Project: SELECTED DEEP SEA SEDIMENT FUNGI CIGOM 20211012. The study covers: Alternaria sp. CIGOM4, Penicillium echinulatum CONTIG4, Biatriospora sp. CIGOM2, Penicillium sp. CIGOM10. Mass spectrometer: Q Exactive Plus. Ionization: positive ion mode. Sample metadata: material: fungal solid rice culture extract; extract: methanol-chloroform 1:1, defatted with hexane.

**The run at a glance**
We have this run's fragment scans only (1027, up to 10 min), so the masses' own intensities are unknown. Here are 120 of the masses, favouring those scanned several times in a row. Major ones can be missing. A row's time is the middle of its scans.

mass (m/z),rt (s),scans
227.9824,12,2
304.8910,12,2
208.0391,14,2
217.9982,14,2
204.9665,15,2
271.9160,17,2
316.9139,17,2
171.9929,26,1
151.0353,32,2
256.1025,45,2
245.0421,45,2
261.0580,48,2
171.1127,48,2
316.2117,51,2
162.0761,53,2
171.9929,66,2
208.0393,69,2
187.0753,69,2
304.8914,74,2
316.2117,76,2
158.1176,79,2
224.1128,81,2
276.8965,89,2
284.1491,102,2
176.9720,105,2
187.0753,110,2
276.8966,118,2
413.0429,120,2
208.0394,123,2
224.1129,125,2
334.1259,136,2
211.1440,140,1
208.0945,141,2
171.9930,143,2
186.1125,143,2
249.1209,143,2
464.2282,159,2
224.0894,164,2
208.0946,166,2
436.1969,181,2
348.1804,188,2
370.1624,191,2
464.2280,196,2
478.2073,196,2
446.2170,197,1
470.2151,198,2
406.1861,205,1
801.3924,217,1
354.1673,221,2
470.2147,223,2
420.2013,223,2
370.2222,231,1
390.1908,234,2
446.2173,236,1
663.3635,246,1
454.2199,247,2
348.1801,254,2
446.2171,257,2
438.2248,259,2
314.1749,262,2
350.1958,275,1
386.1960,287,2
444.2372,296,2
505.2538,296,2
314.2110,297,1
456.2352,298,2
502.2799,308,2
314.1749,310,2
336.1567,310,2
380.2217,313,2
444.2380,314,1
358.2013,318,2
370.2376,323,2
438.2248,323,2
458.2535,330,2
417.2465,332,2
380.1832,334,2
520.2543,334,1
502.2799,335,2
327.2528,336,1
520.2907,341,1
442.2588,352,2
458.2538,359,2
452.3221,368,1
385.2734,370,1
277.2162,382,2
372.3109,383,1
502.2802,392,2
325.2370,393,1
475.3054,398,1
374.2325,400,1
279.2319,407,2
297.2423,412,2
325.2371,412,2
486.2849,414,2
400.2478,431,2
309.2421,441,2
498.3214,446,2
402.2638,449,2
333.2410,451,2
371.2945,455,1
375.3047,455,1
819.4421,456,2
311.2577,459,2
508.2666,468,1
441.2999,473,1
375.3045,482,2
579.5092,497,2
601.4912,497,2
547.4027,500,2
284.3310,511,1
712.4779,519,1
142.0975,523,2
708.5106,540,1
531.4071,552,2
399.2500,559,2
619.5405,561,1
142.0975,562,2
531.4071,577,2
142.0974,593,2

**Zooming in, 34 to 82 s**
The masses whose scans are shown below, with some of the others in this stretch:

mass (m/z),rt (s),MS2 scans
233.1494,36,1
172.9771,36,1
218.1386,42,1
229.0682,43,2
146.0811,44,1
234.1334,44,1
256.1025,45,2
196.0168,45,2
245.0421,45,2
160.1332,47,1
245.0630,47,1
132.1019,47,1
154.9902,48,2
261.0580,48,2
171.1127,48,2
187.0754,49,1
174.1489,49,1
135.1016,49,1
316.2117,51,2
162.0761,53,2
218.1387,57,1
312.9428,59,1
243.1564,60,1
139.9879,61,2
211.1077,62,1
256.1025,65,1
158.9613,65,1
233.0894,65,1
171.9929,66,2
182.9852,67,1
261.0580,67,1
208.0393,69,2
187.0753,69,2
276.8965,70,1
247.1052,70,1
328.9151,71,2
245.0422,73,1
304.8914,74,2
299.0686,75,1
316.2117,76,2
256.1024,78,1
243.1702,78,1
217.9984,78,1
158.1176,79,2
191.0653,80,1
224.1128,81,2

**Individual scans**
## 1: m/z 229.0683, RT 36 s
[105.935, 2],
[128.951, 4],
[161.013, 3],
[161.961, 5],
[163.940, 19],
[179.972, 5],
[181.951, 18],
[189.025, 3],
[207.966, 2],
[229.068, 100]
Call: Tentative composition C8H14NaO6+. This ion alone may not settle the call.

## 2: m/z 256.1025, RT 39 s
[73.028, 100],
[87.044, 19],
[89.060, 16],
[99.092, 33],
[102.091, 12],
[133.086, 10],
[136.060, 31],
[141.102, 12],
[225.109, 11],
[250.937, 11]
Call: Tentative composition C8H18NO8+. (p = 0.83).
Assigned peaks:
136.060: C4H10NO4+
133.086: C6H13O3+
102.091: C5H12NO+
89.060: C4H9O2+
87.044: C4H7O2+
73.028: C3H5O2+

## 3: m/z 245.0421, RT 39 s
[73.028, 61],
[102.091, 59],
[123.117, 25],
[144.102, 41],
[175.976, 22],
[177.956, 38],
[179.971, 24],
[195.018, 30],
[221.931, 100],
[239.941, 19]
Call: Small ions: 73.028 C3H5O2+. Formula: undetermined. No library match.

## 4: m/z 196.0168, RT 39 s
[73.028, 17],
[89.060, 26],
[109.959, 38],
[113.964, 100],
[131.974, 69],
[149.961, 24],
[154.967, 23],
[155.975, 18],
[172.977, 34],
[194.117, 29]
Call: Reads as inorganic or metal-containing ion. (p = 0.65)

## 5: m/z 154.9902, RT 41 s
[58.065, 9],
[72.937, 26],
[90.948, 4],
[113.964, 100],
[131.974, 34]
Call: Reads as inorganic or metal-containing ion. (p = 0.80)

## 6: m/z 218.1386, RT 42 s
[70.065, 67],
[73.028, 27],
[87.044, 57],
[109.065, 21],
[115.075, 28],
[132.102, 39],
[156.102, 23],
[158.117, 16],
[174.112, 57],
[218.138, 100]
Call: Composition C10H20NO4+; not identified further. (p = 1.00).
Assigned peaks:
218.138: precursor
174.112: C8H16NO3+ (loss of C2H4O)
158.117: C8H16NO2+ (loss of C2H4O2)
156.102: C8H14NO2+ (loss of C2H6O2)
132.102: C6H14NO2+ (loss of C4H6O2)
115.075: C6H11O2+
109.065: C7H9O+
87.044: C4H7O2+
73.028: C3H5O2+
70.065: C4H8N+

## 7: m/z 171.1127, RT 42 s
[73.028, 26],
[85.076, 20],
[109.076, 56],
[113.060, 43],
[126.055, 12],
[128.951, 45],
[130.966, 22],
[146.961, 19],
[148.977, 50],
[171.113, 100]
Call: Tentative composition C8H15N2O2+. (p = 0.63).
Assigned peaks:
171.113: precursor
126.055: C6H8NO2+ (loss of C2H7N)
113.060: C6H9O2+ (loss of C2H6N2)
109.076: C6H9N2+ (loss of C2H6O2)
85.076: C4H9N2+ (loss of C4H6O2)
73.028: C3H5O2+ (loss of C5H10N2)

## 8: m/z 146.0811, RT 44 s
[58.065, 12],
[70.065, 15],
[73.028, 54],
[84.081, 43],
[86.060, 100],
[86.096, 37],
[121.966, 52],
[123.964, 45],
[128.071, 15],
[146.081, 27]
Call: Composition C6H12NO3+; not identified further. (p = 0.98).
Assigned peaks:
146.081: precursor
128.071: C6H10NO2+ (loss of H2O)
86.060: C4H8NO+ (loss of C2H4O2)
84.081: C5H10N+ (loss of CH2O3)
73.028: C3H5O2+ (loss of C3H7NO)
70.065: C4H8N+ (loss of C2H4O3)
58.065: C3H8N+ (loss of C3H4O3)

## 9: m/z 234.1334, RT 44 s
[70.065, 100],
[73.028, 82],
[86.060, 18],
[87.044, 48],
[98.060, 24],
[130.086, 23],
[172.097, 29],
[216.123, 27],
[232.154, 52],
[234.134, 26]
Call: Ion C10H20NO5+, likely [M+H]+ of C10H19NO5; structure open. (p = 0.82).
Assigned peaks:
234.134: precursor
216.123: C10H18NO4+ (loss of H2O)
172.097: C8H14NO3+ (loss of C2H6O2)
130.086: C6H12NO2+
98.060: C5H8NO+
87.044: C4H7O2+
86.060: C4H8NO+
73.028: C3H5O2+
70.065: C4H8N+

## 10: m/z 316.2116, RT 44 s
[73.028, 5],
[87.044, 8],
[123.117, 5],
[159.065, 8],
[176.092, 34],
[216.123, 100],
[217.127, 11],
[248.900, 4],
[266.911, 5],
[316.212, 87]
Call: Tentatively COC(=O)CCC(=O)OCCN1C(C)(C)CC(O)CC1(C)C (C16H29NO5, [M+H]+). (p = 0.62).
Structure candidates for C16H29NO5 [M+H]+, most likely first:
COC(=O)CCC(=O)OCCN1C(C)(C)CC(O)CC1(C)C 62%
C=C(CC(=O)OC)OOCCN1C(C)(C)CC(O)CC1(C)C 6%
COC(=O)CCC(=O)OCCN1C(C)(C)CCC(O)C1(C)C 3%
not listed 29%
Assigned peaks:
316.212: precursor
216.123: C10H18NO4+
176.092: C7H14NO4+
159.065: C7H11O4+
123.117: C9H15+
87.044: C4H7O2+
73.028: C3H5O2+

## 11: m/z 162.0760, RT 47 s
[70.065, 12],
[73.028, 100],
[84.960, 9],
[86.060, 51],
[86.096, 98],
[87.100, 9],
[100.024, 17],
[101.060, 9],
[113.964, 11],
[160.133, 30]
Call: Composition C6H12NO4+; not identified further. (p = 0.99).
Assigned peaks:
101.060: C5H9O2+ (loss of CH3NO2)
86.060: C4H8NO+ (loss of C2H4O3)
73.028: C3H5O2+ (loss of C3H7NO2)
70.065: C4H8N+ (loss of C2H4O4)

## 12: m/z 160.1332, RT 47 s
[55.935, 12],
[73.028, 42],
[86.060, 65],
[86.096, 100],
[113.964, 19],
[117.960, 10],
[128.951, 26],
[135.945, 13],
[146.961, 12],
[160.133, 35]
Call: Composition C8H18NO2+; not identified further. (p = 0.99).
Assigned peaks:
160.133: precursor
86.096: C5H12N+ (loss of C3H6O2)
86.060: C4H8NO+ (loss of C4H10O)
73.028: C3H5O2+ (loss of C5H13N)

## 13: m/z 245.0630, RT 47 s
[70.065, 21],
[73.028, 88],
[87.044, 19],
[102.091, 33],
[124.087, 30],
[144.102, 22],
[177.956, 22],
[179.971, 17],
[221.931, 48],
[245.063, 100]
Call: Small ions: 87.044 C4H7O2+, 73.028 C3H5O2+, 70.065 C4H8N+. Commonly read as 70.065 (proline immonium), though other structures fit. Formula: undetermined. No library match.

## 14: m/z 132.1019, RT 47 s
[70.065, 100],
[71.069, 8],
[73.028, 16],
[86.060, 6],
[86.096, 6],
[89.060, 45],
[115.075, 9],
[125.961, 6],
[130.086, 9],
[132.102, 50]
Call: Ion C6H14NO2+, likely [M+H]+ of C6H13NO2; structure open. (p = 0.94).
Assigned peaks:
132.102: precursor
115.075: C6H11O2+ (loss of NH3)
89.060: C4H9O2+ (loss of C2H5N)
86.096: C5H12N+ (loss of CH2O2)
86.060: C4H8NO+ (loss of C2H6O)
73.028: C3H5O2+ (loss of C3H9N)
70.065: C4H8N+ (loss of C2H6O2)

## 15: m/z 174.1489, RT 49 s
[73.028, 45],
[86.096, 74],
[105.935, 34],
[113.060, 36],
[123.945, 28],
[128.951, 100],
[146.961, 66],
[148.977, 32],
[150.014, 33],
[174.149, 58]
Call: Ion C9H20NO2+, likely [M+H]+ of C9H19NO2; structure open. Much of the strong signal is not assigned to this ion.

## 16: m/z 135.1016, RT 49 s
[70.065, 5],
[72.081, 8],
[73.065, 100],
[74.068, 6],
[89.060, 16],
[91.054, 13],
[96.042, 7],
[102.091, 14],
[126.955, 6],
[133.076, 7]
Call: Tentatively 2-(2-Ethoxyethoxy)ethanol, CCOCCOCCO (C6H14O3, [M+H]+). The call may need more than this one scan. (p = 0.55).
Structure candidates for C6H14O3 [M+H]+, most likely first:
2-(2-Ethoxyethoxy)ethanol, CCOCCOCCO 55%
not listed 45%
Assigned peaks:
89.060: C4H9O2+ (loss of C2H6O)
73.065: C4H9O+ (loss of C2H6O2)

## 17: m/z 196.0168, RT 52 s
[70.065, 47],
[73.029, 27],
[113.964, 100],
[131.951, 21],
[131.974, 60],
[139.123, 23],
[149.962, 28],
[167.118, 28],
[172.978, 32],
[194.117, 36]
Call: Reads as inorganic or metal-containing ion. (p = 0.65)

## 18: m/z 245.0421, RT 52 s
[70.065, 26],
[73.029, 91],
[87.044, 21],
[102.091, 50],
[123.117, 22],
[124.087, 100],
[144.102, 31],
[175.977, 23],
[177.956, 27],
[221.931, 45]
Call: Small ions: 124.087 C6H10N3+, 87.044 C4H7O2+, 73.029 C3H5O2+, 70.065 C4H8N+. Commonly read as 70.065 (proline immonium), though other structures fit. Formula: undetermined. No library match.

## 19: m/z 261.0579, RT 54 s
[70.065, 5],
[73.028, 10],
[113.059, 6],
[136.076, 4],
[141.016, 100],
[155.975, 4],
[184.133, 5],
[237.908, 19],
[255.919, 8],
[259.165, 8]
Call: Ion C8H14NaO8+, likely [M+Na]+ of C8H14O8; structure open. This ion alone may not settle the call. (p = 0.87).
Assigned peaks:
141.016: C4H6NaO4+
113.059: C6H9O2+
73.028: C3H5O2+

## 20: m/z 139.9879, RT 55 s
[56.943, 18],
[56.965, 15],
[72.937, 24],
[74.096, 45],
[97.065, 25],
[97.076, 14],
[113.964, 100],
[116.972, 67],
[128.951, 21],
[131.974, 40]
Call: Reads as inorganic or metal-containing ion. (p = 0.80)

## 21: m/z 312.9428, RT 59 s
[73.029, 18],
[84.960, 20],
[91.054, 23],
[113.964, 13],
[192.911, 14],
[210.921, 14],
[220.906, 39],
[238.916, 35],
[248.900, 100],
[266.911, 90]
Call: Reads as inorganic or metal-containing ion. (p = 0.80)

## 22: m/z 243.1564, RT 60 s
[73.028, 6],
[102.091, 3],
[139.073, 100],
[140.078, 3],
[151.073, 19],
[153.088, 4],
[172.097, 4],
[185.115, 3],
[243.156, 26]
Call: Formula: undetermined. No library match.

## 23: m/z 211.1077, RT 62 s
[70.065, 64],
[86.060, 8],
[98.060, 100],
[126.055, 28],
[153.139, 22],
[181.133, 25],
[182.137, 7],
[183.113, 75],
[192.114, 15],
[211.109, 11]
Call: Ion C10H15N2O3+, likely [M+H]+ of C10H14N2O3; structure open. (p = 0.72). Class: Carboxylic acids and derivatives.
Structure candidates for C10H14N2O3 [M+H]+, most likely first:
Cyclic-Pro-hyp, O=C1C2CC(O)CN2C(=O)C2CCCN12 19%
not listed 81%
Assigned peaks:
211.109: precursor
183.113: C9H15N2O2+ (loss of CO)
126.055: C6H8NO2+ (loss of C4H7NO)
98.060: C5H8NO+
86.060: C4H8NO+
70.065: C4H8N+

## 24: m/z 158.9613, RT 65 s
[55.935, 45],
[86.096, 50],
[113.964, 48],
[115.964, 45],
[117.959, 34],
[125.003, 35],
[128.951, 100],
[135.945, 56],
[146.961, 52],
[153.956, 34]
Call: Reads as salt cluster ion. (p = 0.65)

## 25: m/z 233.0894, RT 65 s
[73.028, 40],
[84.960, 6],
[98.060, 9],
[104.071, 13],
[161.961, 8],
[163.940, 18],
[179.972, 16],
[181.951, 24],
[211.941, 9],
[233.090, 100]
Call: Comes out with scan 23, and the two masses fit one molecule, C10H14N2O3, as [M+H]+ there and [M+Na]+ here. That would make the ion C10H14N2NaO3+.

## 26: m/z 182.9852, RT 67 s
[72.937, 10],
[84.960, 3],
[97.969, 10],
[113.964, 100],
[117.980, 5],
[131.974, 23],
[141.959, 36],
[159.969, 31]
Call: Reads as inorganic or metal-containing ion. (p = 0.80)

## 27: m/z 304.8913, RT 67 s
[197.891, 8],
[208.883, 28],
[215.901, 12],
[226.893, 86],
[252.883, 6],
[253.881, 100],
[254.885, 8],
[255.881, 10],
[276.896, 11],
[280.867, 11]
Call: Reads as inorganic or metal-containing ion. (p = 0.80)

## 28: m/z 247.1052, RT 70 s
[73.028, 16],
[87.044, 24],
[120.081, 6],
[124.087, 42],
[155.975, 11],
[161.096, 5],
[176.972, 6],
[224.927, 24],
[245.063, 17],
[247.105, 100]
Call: Small ions: 124.087 C6H10N3+, 120.081 C8H10N+, 87.044 C4H7O2+, 73.028 C3H5O2+. Formula: undetermined. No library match.

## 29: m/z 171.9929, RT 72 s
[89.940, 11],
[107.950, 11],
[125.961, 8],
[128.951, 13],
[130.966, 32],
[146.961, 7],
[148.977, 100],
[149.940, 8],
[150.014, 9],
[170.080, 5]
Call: Reads as inorganic or metal-containing ion. (p = 0.80)

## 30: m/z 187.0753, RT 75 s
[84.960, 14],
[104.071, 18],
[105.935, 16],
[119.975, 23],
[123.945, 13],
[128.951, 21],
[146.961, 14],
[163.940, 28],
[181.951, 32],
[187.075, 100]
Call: Reads as inorganic or metal-containing ion. (p = 0.80)

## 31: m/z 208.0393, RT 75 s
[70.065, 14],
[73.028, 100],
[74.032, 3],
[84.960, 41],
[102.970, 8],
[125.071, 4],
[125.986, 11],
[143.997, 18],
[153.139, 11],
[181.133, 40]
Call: Small ions: 73.028 C3H5O2+, 70.065 C4H8N+. Formula: undetermined. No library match.

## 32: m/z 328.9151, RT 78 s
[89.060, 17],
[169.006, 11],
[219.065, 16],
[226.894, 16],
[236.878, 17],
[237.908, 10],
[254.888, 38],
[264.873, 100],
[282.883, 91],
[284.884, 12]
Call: Reads as inorganic or metal-containing ion. (p = 0.80)

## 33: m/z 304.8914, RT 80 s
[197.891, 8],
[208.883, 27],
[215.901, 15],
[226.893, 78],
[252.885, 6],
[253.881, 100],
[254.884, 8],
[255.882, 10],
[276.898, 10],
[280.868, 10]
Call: Reads as inorganic or metal-containing ion. (p = 0.80)

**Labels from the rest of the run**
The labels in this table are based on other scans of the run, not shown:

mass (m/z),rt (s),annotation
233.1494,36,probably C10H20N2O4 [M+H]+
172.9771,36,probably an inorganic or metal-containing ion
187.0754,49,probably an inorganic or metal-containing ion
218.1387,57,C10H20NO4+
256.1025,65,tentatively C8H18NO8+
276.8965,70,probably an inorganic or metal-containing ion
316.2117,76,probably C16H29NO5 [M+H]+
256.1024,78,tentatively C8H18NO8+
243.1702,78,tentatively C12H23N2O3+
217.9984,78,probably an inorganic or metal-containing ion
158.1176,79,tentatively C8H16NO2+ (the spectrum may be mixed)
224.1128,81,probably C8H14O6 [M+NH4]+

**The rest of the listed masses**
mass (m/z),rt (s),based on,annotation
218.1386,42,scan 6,C10H20NO4+
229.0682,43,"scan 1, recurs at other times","tentatively C8H14NaO6+ (perhaps background, or a peak's tail)"
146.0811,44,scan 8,C6H12NO3+
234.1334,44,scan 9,probably C10H19NO5 [M+H]+
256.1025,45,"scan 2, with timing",probably [M+NH4]+ of the molecule that gives 261.0580 (C8H14O8)
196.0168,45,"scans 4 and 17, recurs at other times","probably an inorganic or metal-containing ion (perhaps background, or a peak's tail)"
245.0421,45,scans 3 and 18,not assigned
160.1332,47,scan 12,C8H18NO2+
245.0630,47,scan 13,not assigned
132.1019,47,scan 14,probably C6H13NO2 [M+H]+
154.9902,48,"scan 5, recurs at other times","probably an inorganic or metal-containing ion (perhaps background, or a peak's tail)"
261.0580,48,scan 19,probably C8H14O8 [M+Na]+
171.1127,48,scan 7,tentatively C8H15N2O2+
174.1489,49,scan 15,probably C9H19NO2 [M+H]+ (the spectrum may be mixed)
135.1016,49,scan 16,"tentatively 2-(2-Ethoxyethoxy)ethanol, C6H14O3 [M+H]+, usually a lab contaminant"
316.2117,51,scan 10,"tentatively COC(=O)CCC(=O)OCCN1C(C)(C)CC(O)CC1(C)C, C16H29NO5 [M+H]+, usually a lab contaminant"
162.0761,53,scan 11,C6H12NO4+
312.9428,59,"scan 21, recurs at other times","probably an inorganic or metal-containing ion (perhaps background, or a peak's tail)"
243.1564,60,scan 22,not assigned
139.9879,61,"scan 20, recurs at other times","probably an inorganic or metal-containing ion (perhaps background, or a peak's tail)"
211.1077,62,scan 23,probably C10H14N2O3 [M+H]+
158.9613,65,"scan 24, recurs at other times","probably a salt cluster ion (perhaps background, or a peak's tail)"
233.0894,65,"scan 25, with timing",probably [M+Na]+ of the molecule that gives 211.1077 (C10H14N2O3)
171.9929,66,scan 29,probably an inorganic or metal-containing ion
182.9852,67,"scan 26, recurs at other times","probably an inorganic or metal-containing ion (perhaps background, or a peak's tail)"
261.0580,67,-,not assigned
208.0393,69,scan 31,not assigned
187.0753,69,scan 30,probably an inorganic or metal-containing ion
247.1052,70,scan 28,not assigned
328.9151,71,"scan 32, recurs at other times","probably an inorganic or metal-containing ion (perhaps background, or a peak's tail)"
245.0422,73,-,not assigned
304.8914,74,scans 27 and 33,probably an inorganic or metal-containing ion
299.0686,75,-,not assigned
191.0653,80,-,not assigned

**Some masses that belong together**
- At 48 s, 2 masses probably come from one molecule, C8H14O8: 261.0580 [M+Na]+ and 256.1025 [M+NH4]+.
- At 62 s, 2 masses probably come from one molecule, C10H14N2O3: 211.1077 [M+H]+ and 233.0894 [M+Na]+.